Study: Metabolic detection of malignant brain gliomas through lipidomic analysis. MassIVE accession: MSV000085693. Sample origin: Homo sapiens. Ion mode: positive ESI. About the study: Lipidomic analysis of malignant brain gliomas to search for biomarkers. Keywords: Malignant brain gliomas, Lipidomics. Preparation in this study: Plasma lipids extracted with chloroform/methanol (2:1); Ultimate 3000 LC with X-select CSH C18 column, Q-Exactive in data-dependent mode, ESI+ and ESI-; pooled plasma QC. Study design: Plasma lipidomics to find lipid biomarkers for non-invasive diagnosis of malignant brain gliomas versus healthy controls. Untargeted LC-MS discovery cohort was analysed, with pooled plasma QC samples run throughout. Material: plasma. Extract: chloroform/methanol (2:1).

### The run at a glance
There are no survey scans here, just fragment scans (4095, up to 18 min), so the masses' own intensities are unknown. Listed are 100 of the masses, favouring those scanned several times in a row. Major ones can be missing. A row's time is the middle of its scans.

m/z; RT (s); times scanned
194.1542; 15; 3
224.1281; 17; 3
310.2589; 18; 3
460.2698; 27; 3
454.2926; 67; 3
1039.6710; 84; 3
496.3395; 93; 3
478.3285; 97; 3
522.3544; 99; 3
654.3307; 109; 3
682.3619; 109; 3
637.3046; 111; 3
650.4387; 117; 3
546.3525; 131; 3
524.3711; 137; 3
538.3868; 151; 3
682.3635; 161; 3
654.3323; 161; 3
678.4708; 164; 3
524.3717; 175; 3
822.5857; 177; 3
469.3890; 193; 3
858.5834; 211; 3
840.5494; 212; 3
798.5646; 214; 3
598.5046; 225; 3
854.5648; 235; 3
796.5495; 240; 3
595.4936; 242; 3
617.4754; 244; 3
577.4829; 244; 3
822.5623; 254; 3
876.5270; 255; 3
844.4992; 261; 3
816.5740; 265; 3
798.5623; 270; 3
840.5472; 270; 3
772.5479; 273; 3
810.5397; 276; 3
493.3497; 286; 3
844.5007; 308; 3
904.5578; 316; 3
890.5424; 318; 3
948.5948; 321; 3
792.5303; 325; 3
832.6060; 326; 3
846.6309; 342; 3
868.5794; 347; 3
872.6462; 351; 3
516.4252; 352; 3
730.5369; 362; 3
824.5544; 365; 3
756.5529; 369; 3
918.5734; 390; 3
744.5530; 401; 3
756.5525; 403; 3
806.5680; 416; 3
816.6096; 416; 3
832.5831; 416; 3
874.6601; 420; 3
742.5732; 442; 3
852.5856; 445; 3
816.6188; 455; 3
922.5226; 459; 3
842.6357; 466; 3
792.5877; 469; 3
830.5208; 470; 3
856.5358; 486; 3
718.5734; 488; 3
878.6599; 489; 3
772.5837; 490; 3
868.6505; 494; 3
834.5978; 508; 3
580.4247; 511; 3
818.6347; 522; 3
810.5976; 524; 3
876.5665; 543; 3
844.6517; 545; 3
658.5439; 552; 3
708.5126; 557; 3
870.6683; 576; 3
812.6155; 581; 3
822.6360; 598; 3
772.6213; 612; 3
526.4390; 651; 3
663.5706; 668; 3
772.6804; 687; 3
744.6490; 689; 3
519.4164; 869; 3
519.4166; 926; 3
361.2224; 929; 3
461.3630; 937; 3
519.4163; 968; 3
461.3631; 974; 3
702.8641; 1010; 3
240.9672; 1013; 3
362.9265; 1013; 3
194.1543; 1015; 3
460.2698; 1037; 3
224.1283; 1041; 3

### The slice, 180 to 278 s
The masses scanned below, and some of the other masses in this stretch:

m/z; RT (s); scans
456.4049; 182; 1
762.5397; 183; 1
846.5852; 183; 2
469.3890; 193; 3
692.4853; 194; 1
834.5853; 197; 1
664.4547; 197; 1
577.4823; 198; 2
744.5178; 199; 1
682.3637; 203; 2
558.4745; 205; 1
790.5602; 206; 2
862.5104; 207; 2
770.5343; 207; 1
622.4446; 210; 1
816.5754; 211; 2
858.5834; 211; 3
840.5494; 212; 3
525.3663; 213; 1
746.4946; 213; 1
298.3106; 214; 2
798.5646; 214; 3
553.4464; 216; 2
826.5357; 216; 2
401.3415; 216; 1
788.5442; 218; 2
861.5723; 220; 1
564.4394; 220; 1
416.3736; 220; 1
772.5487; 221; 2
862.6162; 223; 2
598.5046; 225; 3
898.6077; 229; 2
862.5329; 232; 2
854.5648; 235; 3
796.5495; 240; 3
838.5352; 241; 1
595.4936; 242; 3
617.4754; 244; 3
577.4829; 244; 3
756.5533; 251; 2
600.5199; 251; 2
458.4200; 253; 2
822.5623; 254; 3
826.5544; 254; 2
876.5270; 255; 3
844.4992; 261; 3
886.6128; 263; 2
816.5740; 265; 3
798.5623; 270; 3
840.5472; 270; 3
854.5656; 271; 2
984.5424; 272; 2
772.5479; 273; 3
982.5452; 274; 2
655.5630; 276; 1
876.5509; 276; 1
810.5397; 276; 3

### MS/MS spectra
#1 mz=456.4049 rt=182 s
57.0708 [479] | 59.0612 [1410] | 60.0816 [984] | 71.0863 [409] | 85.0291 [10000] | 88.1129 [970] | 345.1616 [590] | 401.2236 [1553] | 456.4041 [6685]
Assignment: [M+H]+ of CAR 20:0, C27H53NO4 (rule-based lipid annotation).
Annotated peaks: m/z 57.0708 C4H9+; m/z 60.0816 C3H10N+; m/z 71.0863 C5H11+; m/z 85.0291 C4H5O2+; m/z 88.1129 C5H14N+; m/z 456.4041 C27H54NO4+ precursor

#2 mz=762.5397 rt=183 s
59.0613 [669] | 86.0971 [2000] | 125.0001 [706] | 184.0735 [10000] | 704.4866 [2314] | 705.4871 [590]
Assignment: Lipid: PC O-36:7 (C44H76NO7P, [M+H]+).
Annotated peaks: m/z 86.0971 C5H12N+; m/z 125.0001 C2H6O4P+

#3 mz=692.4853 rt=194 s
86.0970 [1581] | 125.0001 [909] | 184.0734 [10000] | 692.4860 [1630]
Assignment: Ion formula C36H71NO9P+; adduct and structure open. Estimated probability 0.97. Class: Glycerophospholipids.
Annotated peaks: m/z 86.0970 C5H12N+; m/z 125.0001 C2H6O4P+; m/z 692.4860 C36H71NO9P+ precursor

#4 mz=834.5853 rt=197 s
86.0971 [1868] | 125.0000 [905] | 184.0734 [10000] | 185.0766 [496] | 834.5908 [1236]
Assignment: Tentatively the lipid PC 36:2;O3 (C44H84NO11P, [M+H]+). Estimated probability 0.53.
Annotated peaks: m/z 86.0971 C5H12N+; m/z 125.0000 C2H6O4P+; m/z 834.5908 C44H85NO11P+ precursor

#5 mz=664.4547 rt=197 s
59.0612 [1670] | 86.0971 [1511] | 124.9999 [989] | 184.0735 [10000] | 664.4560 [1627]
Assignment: Likely the lipid PC 26:1;O (C34H66NO9P, [M+H]+). Estimated probability 0.77.
Annotated peaks: m/z 86.0971 C5H12N+; m/z 124.9999 C2H6O4P+; m/z 664.4560 C34H67NO9P+ precursor

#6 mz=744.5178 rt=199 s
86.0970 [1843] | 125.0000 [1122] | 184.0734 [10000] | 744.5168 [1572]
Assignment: Tentatively the lipid PC 32:3;O (C40H74NO9P, [M+H]+). Estimated probability 0.57.
Annotated peaks: m/z 86.0970 C5H12N+; m/z 125.0000 C2H6O4P+; m/z 744.5168 C40H75NO9P+ precursor

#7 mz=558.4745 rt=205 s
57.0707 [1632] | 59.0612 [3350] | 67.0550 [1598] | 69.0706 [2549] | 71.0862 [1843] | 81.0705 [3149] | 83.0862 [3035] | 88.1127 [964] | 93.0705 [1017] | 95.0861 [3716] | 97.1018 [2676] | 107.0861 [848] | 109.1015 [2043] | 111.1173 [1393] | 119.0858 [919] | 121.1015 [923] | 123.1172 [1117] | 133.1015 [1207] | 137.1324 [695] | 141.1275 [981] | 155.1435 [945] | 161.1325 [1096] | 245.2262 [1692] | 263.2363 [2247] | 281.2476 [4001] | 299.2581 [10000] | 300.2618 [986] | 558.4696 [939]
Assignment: Likely formula C32H60O6 ([M+NH4]+, ion C32H64NO6+). Estimated probability 0.91. Class: Fatty Acyls.
Annotated peaks: m/z 57.0707 C4H9+; m/z 67.0550 C5H7+; m/z 69.0706 C5H9+; m/z 71.0862 C5H11+; m/z 81.0705 C6H9+; m/z 83.0862 C6H11+; m/z 93.0705 C7H9+; m/z 95.0861 C7H11+; m/z 97.1018 C7H13+; m/z 107.0861 C8H11+; m/z 109.1015 C8H13+; m/z 111.1173 C8H15+; m/z 119.0858 C9H11+; m/z 121.1015 C9H13+; m/z 123.1172 C9H15+; m/z 133.1015 C10H13+; m/z 137.1324 C10H17+; m/z 141.1275 C9H17O+; m/z 155.1435 C10H19O+; m/z 161.1325 C12H17+; m/z 245.2262 C18H29+; m/z 281.2476 C18H33O2+; m/z 299.2581 C18H35O3+; m/z 558.4696 C32H64NO6+ precursor

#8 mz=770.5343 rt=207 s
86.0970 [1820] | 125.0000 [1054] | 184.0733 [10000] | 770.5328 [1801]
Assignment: Tentatively the lipid PC 34:4;O (C42H76NO9P, [M+H]+). Estimated probability 0.69.
Annotated peaks: m/z 86.0970 C5H12N+; m/z 125.0000 C2H6O4P+; m/z 770.5328 C42H77NO9P+ precursor

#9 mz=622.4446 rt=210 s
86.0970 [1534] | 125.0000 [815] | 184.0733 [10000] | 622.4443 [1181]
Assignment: Level 3: PC 24:0 | C32H64NO8P | [M+H]+.
Annotated peaks: m/z 86.0970 C5H12N+; m/z 125.0000 C2H6O4P+; m/z 622.4443 C32H65NO8P+ precursor

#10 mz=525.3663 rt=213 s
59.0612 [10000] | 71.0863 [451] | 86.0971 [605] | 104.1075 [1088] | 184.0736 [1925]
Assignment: By mass alone: 104.1075 C5H14NO+, 86.0971 C5H12N+, 59.0612 C2H7N2+. Ranked ion formulas (unconfirmed): C25H54N2O7P+, score 0.28. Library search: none.

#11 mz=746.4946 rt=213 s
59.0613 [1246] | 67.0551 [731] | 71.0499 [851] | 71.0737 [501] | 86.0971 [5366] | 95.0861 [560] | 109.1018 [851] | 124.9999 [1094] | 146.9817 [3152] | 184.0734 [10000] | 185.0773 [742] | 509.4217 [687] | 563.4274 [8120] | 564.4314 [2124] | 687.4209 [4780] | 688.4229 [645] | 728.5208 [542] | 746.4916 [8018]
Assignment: By mass alone: 109.1018 C8H13+, 95.0861 C7H11+, 86.0971 C5H12N+, 71.0499 C4H7O+, 67.0551 C5H7+, 59.0613 C2H7N2+. Formula: undetermined. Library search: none.

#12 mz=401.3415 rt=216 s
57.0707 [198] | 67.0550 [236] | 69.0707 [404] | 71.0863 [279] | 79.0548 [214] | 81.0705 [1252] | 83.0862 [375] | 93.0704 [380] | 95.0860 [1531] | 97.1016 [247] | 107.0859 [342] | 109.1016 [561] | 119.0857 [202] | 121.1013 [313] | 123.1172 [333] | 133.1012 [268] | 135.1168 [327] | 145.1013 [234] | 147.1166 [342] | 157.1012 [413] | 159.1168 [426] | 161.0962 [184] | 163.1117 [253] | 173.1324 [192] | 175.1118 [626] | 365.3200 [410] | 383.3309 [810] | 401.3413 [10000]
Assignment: [M+H]+ of 7-Oxocholesterol (C27H44O2); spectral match. CC(C)CCCC(C)C1CCC2C3C(=O)C=C4CC(O)CCC4(C)C3CCC12C Isomers are not excluded. Class: Lipids and lipid-like molecules / Steroids and steroid derivatives.
Annotated peaks: m/z 57.0707 C4H9+; m/z 67.0550 C5H7+; m/z 69.0707 C5H9+; m/z 81.0705 C6H9+; m/z 83.0862 C6H11+; m/z 93.0704 C7H9+; m/z 95.0860 C7H11+; m/z 107.0859 C8H11+; m/z 109.1016 C8H13+; m/z 119.0857 C9H11+; m/z 121.1013 C9H13+; m/z 123.1172 C9H15+; m/z 133.1012 C10H13+; m/z 135.1168 C10H15+; m/z 145.1013 C11H13+; m/z 147.1166 C11H15+; m/z 157.1012 C12H13+; m/z 159.1168 C12H15+; m/z 161.0962 C11H13O+; m/z 163.1117 C11H15O+; m/z 173.1324 C13H17+; m/z 175.1118 C12H15O+; m/z 365.3200 C27H41+ (2 H2O lost); m/z 383.3309 C27H43O+ (H2O lost); m/z 401.3413 C27H45O2+ precursor

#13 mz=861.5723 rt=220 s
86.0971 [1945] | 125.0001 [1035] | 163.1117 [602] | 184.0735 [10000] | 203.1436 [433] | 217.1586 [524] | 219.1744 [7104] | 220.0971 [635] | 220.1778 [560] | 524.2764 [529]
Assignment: Tentatively the lipid PC 40:9;O (C48H78NO9P, [M+NH4]+). Estimated probability 0.61.
Annotated peaks: m/z 86.0971 C5H12N+; m/z 125.0001 C2H6O4P+; m/z 163.1117 C11H15O+; m/z 203.1436 C14H19O+; m/z 217.1586 C15H21O+; m/z 219.1744 C15H23O+; m/z 220.0971 C12H14NO3+; m/z 524.2764 C27H43NO7P+

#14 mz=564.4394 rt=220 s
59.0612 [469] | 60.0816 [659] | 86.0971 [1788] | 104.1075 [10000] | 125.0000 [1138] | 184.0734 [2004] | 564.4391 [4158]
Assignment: Likely formula C30H62NO6P ([M+H]+, ion C30H63NO6P+). Estimated probability 0.94. Class: Glycerophospholipids.
Annotated peaks: m/z 60.0816 C3H10N+; m/z 86.0971 C5H12N+; m/z 104.1075 C5H14NO+; m/z 125.0000 C2H6O4P+; m/z 564.4391 C30H63NO6P+ precursor

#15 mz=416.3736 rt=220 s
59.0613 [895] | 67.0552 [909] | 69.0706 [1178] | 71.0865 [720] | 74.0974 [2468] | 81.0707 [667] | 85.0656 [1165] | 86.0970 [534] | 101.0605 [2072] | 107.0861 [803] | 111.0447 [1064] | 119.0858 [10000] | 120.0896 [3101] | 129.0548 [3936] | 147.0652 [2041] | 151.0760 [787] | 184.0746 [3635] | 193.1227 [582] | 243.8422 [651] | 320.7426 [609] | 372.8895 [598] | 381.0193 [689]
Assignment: Ranked ion formulas (unconfirmed): C24H50NO4+, score 0.74. Under C24H50NO4+: assigned product ions: 193.1227 C12H17O2+, 151.0760 C9H11O2+, 147.0652 C6H11O4+, 129.0548 C6H9O3+, 119.0858 C9H11+, 111.0447 C6H7O2+, 107.0861 C8H11+, 101.0605 C5H9O2+, 85.0656 C5H9O+, 81.0707 C6H9+, 71.0865 C5H11+, 69.0706 C5H9+, 67.0552 C5H7+. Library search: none.

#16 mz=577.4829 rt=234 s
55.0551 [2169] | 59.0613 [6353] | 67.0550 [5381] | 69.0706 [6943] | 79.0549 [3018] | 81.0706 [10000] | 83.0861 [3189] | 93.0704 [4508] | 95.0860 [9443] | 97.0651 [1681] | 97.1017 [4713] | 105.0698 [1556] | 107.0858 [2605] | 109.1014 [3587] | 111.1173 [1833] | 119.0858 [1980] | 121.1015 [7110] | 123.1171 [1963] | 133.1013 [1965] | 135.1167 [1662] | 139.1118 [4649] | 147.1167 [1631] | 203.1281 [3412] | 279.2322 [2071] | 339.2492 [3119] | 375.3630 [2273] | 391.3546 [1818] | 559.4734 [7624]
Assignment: Ion formula C36H65O5+; adduct and structure open. Estimated probability 0.94. Class: Fatty Acyls.
Annotated peaks: m/z 55.0551 C4H7+; m/z 67.0550 C5H7+; m/z 69.0706 C5H9+; m/z 79.0549 C6H7+; m/z 81.0706 C6H9+; m/z 83.0861 C6H11+; m/z 93.0704 C7H9+; m/z 95.0860 C7H11+; m/z 97.0651 C6H9O+; m/z 97.1017 C7H13+; m/z 105.0698 C8H9+; m/z 107.0858 C8H11+; m/z 109.1014 C8H13+; m/z 111.1173 C8H15+; m/z 119.0858 C9H11+; m/z 121.1015 C9H13+; m/z 123.1171 C9H15+; m/z 133.1013 C10H13+; m/z 135.1167 C10H15+; m/z 139.1118 C9H15O+; m/z 147.1167 C11H15+; m/z 203.1281 C10H19O4+; m/z 279.2322 C18H31O2+; m/z 375.3630 C26H47O+; m/z 559.4734 C36H63O4+ (H2O lost)

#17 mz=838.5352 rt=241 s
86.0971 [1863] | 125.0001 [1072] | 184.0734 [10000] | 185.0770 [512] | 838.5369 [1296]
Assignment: Precursor ion composition C49H77NO8P+; no structure assigned.
Annotated peaks: m/z 86.0971 C5H12N+; m/z 125.0001 C2H6O4P+; m/z 838.5369 C49H77NO8P+ precursor

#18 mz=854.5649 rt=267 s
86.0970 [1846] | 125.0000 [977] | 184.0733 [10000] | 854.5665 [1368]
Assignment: Lipid: PC 42:10 (C50H80NO8P, [M+H]+). Sum composition; the individual chains are not resolved.
Annotated peaks: m/z 86.0970 C5H12N+; m/z 125.0000 C2H6O4P+; m/z 854.5665 C50H81NO8P+ precursor

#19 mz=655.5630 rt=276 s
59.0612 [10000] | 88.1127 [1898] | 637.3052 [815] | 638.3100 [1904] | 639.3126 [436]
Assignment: By mass alone: 88.1127 C5H14N+, 59.0612 C2H7N2+. Ranked ion formulas (unconfirmed): C38H75N2O6+, score 0.12. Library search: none.

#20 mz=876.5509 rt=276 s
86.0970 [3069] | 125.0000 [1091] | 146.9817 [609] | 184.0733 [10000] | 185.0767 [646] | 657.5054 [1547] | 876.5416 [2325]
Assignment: Elutes with scan 18, and the two masses fit one molecule, C50H80NO8P, as [M+H]+ there and [M+Na]+ here. So this ion is probably C50H80NNaO8P+.
Annotated peaks: m/z 86.0970 C5H12N+; m/z 146.9817 C2H5NaO4P+

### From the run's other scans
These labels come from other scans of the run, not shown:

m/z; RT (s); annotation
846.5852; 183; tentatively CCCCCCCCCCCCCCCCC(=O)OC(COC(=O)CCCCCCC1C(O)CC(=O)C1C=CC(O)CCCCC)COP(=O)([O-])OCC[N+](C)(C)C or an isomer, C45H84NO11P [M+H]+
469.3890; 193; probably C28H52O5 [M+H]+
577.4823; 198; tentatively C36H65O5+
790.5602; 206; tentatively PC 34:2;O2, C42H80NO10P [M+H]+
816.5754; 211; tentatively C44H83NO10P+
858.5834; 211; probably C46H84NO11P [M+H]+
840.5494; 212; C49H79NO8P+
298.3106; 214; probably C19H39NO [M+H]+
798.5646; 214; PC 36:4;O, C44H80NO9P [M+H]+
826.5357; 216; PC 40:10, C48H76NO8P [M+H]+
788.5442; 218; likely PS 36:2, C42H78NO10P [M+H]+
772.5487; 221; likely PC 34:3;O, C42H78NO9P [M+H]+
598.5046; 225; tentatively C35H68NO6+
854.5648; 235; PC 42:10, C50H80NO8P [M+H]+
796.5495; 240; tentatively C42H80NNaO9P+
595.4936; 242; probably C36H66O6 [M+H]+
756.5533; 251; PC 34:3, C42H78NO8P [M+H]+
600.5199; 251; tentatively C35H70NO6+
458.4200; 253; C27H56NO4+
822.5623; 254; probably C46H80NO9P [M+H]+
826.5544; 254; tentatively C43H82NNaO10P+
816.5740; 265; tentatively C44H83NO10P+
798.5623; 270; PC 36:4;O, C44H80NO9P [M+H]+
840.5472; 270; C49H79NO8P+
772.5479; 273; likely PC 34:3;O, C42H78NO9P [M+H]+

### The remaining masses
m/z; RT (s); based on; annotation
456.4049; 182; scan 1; CAR 20:0, C27H53NO4 [M+H]+
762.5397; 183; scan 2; PC O-36:7, C44H76NO7P [M+H]+
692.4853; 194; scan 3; C36H71NO9P+
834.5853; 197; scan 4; tentatively PC 36:2;O3, C44H84NO11P [M+H]+
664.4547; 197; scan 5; likely PC 26:1;O, C34H66NO9P [M+H]+
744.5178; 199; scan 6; tentatively PC 32:3;O, C40H74NO9P [M+H]+
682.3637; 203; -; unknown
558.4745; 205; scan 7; probably C32H60O6 [M+NH4]+
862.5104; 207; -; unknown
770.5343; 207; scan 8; tentatively PC 34:4;O, C42H76NO9P [M+H]+
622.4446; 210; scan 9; PC 24:0, C32H64NO8P [M+H]+
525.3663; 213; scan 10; unknown
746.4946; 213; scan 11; unknown
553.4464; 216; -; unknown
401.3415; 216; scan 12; putatively 7-Oxocholesterol, C27H44O2 [M+H]+
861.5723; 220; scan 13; tentatively PC 40:9;O, C48H78NO9P [M+NH4]+
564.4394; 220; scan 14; probably C30H62NO6P [M+H]+
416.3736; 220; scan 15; unknown
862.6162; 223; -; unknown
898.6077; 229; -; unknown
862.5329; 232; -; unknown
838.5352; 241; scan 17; C49H77NO8P+
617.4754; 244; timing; probably [M+Na]+ of the molecule that gives 595.4936 (C36H66O6)
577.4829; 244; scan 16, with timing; probably [M+H-H2O]+ of the molecule that gives 595.4936 (C36H66O6)
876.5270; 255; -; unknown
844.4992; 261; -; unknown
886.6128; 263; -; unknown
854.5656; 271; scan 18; PC 42:10, C50H80NO8P [M+H]+
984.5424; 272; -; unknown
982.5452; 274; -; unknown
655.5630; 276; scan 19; unknown
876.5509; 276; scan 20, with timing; probably [M+Na]+ of the molecule that gives 854.5656 (PC 42:10)
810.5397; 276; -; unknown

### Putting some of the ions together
- At 242 s, 3 masses probably come from one molecule, C36H66O6: 595.4936 [M+H]+, 617.4754 [M+Na]+ and 577.4829 [M+H-H2O]+.
- At 271 s, 2 masses probably come from one molecule, PC 42:10 (C50H80NO8P): 854.5656 [M+H]+ and 876.5509 [M+Na]+.